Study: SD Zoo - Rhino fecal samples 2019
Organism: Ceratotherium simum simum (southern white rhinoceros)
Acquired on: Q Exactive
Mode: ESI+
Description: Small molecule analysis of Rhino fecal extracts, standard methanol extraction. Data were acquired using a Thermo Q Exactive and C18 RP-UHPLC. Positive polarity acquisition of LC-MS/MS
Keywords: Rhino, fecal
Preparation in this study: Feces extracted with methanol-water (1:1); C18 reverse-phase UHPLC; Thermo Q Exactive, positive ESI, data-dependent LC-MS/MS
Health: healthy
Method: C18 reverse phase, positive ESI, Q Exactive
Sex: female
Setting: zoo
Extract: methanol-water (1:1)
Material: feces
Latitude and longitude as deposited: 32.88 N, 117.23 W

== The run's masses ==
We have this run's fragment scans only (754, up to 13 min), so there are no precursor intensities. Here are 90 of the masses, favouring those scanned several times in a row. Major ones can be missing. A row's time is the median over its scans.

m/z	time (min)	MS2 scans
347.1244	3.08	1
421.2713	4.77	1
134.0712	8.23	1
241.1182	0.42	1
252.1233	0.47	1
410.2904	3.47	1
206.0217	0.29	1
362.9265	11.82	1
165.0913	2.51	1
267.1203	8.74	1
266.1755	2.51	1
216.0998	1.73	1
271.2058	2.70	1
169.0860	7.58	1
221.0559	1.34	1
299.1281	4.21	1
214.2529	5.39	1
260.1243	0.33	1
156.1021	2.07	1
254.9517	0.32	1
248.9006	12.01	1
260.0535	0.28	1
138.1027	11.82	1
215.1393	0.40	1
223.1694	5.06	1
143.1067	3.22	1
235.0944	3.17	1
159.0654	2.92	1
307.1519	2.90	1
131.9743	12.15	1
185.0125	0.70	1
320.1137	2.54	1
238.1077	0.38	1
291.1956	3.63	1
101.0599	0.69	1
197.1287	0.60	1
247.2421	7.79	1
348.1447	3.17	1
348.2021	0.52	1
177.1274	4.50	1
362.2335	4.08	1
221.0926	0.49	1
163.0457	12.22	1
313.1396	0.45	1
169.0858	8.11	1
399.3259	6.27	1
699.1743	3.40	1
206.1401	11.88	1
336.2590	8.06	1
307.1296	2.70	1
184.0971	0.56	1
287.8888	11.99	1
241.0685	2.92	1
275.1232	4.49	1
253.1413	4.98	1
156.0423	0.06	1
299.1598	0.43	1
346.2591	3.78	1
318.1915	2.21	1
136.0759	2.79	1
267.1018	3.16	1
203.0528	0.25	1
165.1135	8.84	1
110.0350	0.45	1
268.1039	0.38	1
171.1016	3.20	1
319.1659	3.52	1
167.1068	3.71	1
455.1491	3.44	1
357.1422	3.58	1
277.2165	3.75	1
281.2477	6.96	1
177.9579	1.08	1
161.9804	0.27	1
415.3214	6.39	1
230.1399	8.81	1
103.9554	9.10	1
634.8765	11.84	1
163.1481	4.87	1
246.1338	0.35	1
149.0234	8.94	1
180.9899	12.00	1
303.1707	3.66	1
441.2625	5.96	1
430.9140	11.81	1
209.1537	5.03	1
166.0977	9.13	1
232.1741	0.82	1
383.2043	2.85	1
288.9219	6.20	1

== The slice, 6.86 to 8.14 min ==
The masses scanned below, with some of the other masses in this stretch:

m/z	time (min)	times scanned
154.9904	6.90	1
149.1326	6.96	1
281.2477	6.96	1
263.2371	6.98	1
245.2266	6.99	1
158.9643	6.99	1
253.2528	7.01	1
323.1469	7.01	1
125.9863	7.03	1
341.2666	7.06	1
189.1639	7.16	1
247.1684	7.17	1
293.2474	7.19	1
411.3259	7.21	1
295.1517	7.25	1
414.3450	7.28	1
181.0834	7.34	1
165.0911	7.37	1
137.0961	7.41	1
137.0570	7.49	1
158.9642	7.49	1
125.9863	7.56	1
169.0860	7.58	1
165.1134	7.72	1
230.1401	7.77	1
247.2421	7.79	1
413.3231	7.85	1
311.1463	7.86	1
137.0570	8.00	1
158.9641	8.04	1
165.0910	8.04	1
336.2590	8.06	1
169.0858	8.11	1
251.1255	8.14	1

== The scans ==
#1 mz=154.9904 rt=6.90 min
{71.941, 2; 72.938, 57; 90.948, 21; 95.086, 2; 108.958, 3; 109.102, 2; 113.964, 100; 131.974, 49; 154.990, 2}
Likely inorganic or metal-containing ion.

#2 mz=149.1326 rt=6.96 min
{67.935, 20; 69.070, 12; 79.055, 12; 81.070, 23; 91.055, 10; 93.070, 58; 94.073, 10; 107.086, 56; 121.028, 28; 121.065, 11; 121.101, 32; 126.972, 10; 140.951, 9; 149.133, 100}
Ion formula C11H17+; adduct and structure open.
Fragment ions:
- 69.070: C5H9+
- 79.055: C6H7+
- 81.070: C6H9+
- 91.055: C7H7+
- 93.070: C7H9+
- 107.086: C8H11+
- 121.101: C9H13+
- 149.133: C11H17+ (precursor)

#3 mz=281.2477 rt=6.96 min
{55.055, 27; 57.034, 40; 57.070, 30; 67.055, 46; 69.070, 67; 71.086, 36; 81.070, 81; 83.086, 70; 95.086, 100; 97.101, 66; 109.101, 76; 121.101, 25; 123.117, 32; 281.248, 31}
Ion formula C18H33O2+; adduct and structure open.
Fragment ions:
- 55.055: C4H7+
- 57.034: C3H5O+
- 57.070: C4H9+
- 67.055: C5H7+
- 69.070: C5H9+
- 71.086: C5H11+
- 81.070: C6H9+
- 83.086: C6H11+
- 95.086: C7H11+
- 97.101: C7H13+
- 109.101: C8H13+
- 121.101: C9H13+
- 123.117: C9H15+
- 281.248: C18H33O2+ (precursor)

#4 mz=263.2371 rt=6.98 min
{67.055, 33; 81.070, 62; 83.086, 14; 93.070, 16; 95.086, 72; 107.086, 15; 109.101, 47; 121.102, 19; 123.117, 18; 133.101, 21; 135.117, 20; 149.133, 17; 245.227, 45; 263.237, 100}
Ion formula C18H31O+; adduct and structure open. Class: Fatty Acyls.
Fragment ions:
- 67.055: C5H7+
- 81.070: C6H9+
- 83.086: C6H11+
- 93.070: C7H9+
- 95.086: C7H11+
- 107.086: C8H11+
- 109.101: C8H13+
- 121.102: C9H13+
- 123.117: C9H15+
- 133.101: C10H13+
- 135.117: C10H15+
- 149.133: C11H17+
- 245.227: C18H29+
- 263.237: C18H31O+ (precursor)

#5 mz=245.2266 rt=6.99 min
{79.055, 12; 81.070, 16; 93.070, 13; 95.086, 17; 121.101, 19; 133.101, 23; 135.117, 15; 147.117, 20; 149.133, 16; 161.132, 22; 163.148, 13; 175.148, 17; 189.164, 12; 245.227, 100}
Ion formula C18H29+; adduct and structure open.
Fragment ions:
- 79.055: C6H7+
- 81.070: C6H9+
- 93.070: C7H9+
- 95.086: C7H11+
- 121.101: C9H13+
- 133.101: C10H13+
- 135.117: C10H15+
- 147.117: C11H15+
- 149.133: C11H17+
- 161.132: C12H17+
- 163.148: C12H19+
- 175.148: C13H19+
- 189.164: C14H21+
- 245.227: C18H29+ (precursor)

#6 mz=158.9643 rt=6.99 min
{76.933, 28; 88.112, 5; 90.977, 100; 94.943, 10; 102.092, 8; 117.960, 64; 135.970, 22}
Likely salt cluster ion.

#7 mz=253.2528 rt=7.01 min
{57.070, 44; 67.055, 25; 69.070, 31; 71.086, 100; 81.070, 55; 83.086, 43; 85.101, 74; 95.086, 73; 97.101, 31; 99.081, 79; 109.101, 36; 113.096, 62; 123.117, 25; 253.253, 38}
Ion formula C17H33O+; adduct and structure open.
Fragment ions:
- 57.070: C4H9+
- 67.055: C5H7+
- 69.070: C5H9+
- 71.086: C5H11+
- 81.070: C6H9+
- 83.086: C6H11+
- 85.101: C6H13+
- 95.086: C7H11+
- 97.101: C7H13+
- 99.081: C6H11O+
- 109.101: C8H13+
- 113.096: C7H13O+
- 123.117: C9H15+
- 253.253: C17H33O+ (precursor)

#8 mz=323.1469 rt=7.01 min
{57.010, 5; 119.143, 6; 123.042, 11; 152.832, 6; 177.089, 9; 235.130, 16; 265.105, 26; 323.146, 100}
C15H24NaO6+; most likely C15H24O6 as [M+Na]+. No structure assigned.
Fragment ions:
- 123.042: C5H8NaO2+
- 177.089: C9H14NaO2+
- 235.130: C12H20NaO3+
- 265.105: C12H18NaO5+
- 323.146: C15H24NaO6+ (precursor)

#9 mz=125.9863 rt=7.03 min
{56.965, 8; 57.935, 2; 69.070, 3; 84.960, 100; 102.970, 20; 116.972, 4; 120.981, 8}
Reads as calcium adduct ion (CaC3H4NO2+).

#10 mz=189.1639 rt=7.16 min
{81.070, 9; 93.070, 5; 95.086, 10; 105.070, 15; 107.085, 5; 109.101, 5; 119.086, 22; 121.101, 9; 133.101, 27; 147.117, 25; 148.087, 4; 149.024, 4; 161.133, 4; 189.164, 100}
Ion formula C14H21+; adduct and structure open.
Fragment ions:
- 81.070: C6H9+
- 93.070: C7H9+
- 95.086: C7H11+
- 105.070: C8H9+
- 107.085: C8H11+
- 109.101: C8H13+
- 119.086: C9H11+
- 121.101: C9H13+
- 133.101: C10H13+
- 147.117: C11H15+
- 161.133: C12H17+
- 189.164: C14H21+ (precursor)
Chance of each structure for C14H22O [M+H-H2O]+:
- C=C(C)C1CCC2(C)CCC(O)C=C2C1 0.05
- CC1=CC2(C=CC(C)O2)C(C(C)C)CC1 0.03
- 7,7-dimethyl-6-methylidenetricyclo[6.2.1.01,5]undecan-3-ol, C=C1C2CC(O)CC23CCC(C3)C1(C)C 0.03
- other 0.89

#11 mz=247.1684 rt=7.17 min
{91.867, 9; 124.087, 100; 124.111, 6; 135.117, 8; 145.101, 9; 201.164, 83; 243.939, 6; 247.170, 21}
Tentative composition C16H23O2+.

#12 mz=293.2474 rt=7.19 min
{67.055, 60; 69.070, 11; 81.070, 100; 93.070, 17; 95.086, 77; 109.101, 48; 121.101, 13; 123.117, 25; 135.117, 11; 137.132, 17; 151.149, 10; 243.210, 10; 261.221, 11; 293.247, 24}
Tentatively the lipid FA 18:3 methyl ester (C19H32O2, [M+H]+).
Fragment ions:
- 67.055: C5H7+
- 69.070: C5H9+
- 81.070: C6H9+
- 93.070: C7H9+
- 95.086: C7H11+
- 109.101: C8H13+
- 121.101: C9H13+
- 123.117: C9H15+
- 135.117: C10H15+
- 137.132: C10H17+
- 151.149: C11H19+
- 243.210: C18H27+
- 261.221: C18H29O+
- 293.247: C19H33O2+ (precursor)

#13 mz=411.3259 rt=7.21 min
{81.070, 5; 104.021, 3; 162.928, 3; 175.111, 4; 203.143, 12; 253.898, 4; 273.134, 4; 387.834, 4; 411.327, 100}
Tentative composition C28H43O2+.
Fragment ions:
- 81.070: C6H9+
- 175.111: C12H15O+
- 203.143: C14H19O+
- 411.327: C28H43O2+ (precursor)
Chance of each structure for C28H42O2 [M+H]+:
- CC(=O)C(C)CCCC(C)C1CCC2C3C=CC4=CC(=O)CCC4(C)C3CCC12C 0.17
- CC(C)CCCC(C)C1CCC2C3C=CC4=CC(=O)C5OC5(C)C4(C)C3CCC12C 0.04
- other 0.79

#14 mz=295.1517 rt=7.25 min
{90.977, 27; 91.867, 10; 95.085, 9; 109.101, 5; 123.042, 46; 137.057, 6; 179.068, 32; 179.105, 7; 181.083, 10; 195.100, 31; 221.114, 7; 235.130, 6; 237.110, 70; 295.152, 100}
C14H24NaO5+; most likely C14H24O5 as [M+Na]+. No structure assigned.
Fragment ions:
- 95.085: C7H11+
- 109.101: C8H13+
- 123.042: C5H8NaO2+
- 137.057: C6H10NaO2+
- 179.068: C8H12NaO3+
- 179.105: C9H16NaO2+
- 181.083: C8H14NaO3+
- 195.100: C9H16NaO3+
- 235.130: C12H20NaO3+
- 237.110: C11H18NaO4+
- 295.152: C14H24NaO5+ (precursor)
Chance of each structure for C14H24O5 [M+Na]+:
- CC(CC1COC(C)(C)O1)C1OC(C)(C)OC1C=O 0.10
- CC=CC1OC(C)(C)OC1C(O)C1COC(C)(C)O1 0.05
- other 0.85

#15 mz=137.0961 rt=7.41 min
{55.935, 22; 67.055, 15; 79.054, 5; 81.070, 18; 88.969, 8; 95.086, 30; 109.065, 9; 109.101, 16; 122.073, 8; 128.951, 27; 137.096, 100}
Ion formula C9H13O+; adduct and structure open.
Fragment ions:
- 67.055: C5H7+
- 79.054: C6H7+
- 81.070: C6H9+
- 95.086: C7H11+
- 109.065: C7H9O+
- 109.101: C8H13+
- 122.073: C8H10O+•
- 137.096: C9H13O+ (precursor)

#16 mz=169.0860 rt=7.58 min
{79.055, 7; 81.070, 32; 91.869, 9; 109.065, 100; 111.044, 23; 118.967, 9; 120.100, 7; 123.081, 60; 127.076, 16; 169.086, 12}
C9H13O3+; most likely C9H12O3 as [M+H]+. No structure assigned.
Fragment ions:
- 79.055: C6H7+
- 81.070: C6H9+
- 109.065: C7H9O+
- 111.044: C6H7O2+
- 123.081: C8H11O+
- 127.076: C7H11O2+
- 169.086: C9H13O3+ (precursor)
Chance of each structure for C9H12O3 [M+H]+:
- 3-methyl-2-(3-oxobutyl)-2H-furan-5-one, CC(=O)CCC1OC(=O)C=C1C 0.40
- 3,5-dimethyl-5-(2-oxopropyl)furan-2-one, CC(=O)CC1(C)C=C(C)C(=O)O1 0.10
- CC(=O)CCC1=C(C)COC1=O (in silico) 0.05
- other 0.45

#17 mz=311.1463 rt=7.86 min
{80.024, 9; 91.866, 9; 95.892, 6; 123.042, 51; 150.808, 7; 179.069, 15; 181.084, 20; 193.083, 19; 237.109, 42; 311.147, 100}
C14H24NaO6+; most likely C14H24O6 as [M+Na]+. No structure assigned.
Fragment ions:
- 123.042: C5H8NaO2+
- 179.069: C8H12NaO3+
- 181.084: C8H14NaO3+
- 193.083: C9H14NaO3+
- 237.109: C11H18NaO4+
- 311.147: C14H24NaO6+ (precursor)

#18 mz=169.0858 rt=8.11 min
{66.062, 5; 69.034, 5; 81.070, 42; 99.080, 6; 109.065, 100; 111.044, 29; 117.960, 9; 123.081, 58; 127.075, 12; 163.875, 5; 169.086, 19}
C9H13O3+; most likely C9H12O3 as [M+H]+. No structure assigned.
Fragment ions:
- 69.034: C4H5O+
- 81.070: C6H9+
- 99.080: C6H11O+
- 109.065: C7H9O+
- 111.044: C6H7O2+
- 123.081: C8H11O+
- 127.075: C7H11O2+
- 169.086: C9H13O3+ (precursor)
Chance of each structure for C9H12O3 [M+H]+:
- 3-methyl-2-(3-oxobutyl)-2H-furan-5-one, CC(=O)CCC1OC(=O)C=C1C 0.40
- 3,5-dimethyl-5-(2-oxopropyl)furan-2-one, CC(=O)CC1(C)C=C(C)C(=O)O1 0.10
- CC(=O)CCC1=C(C)COC1=O (in silico) 0.05
- other 0.45

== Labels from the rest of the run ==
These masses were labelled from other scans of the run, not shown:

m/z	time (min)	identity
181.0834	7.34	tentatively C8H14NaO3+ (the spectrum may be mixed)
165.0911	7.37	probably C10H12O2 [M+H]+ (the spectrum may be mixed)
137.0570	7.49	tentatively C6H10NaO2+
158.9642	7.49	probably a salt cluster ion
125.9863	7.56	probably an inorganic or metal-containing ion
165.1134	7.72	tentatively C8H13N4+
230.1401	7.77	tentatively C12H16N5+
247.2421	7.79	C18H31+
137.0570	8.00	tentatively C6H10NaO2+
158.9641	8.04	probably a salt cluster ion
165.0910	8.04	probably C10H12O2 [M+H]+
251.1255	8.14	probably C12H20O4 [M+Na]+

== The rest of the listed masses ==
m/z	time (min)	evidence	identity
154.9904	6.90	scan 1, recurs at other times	probably an inorganic or metal-containing ion (perhaps background, or a peak's tail)
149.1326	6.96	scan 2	C11H17+
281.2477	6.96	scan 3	C18H33O2+
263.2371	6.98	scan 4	C18H31O+
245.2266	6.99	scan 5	C18H29+
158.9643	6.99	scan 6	probably a salt cluster ion
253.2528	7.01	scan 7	C17H33O+
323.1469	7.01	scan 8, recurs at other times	probably C15H24O6 [M+Na]+ (perhaps background, or a peak's tail)
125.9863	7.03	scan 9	probably a calcium adduct ion
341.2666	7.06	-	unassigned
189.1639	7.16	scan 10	C14H21+
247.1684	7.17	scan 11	tentatively C16H23O2+
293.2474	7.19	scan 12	tentatively FA 18:3 methyl ester, C19H32O2 [M+H]+
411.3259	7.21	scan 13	tentatively C28H43O2+
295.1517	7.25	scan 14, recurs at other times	probably C14H24O5 [M+Na]+ (perhaps background, or a peak's tail)
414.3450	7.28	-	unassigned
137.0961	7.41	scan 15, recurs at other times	C9H13O+ (perhaps background, or a peak's tail)
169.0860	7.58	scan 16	probably C9H12O3 [M+H]+
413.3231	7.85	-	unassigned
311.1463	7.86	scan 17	probably C14H24O6 [M+Na]+
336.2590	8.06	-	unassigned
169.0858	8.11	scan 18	probably C9H12O3 [M+H]+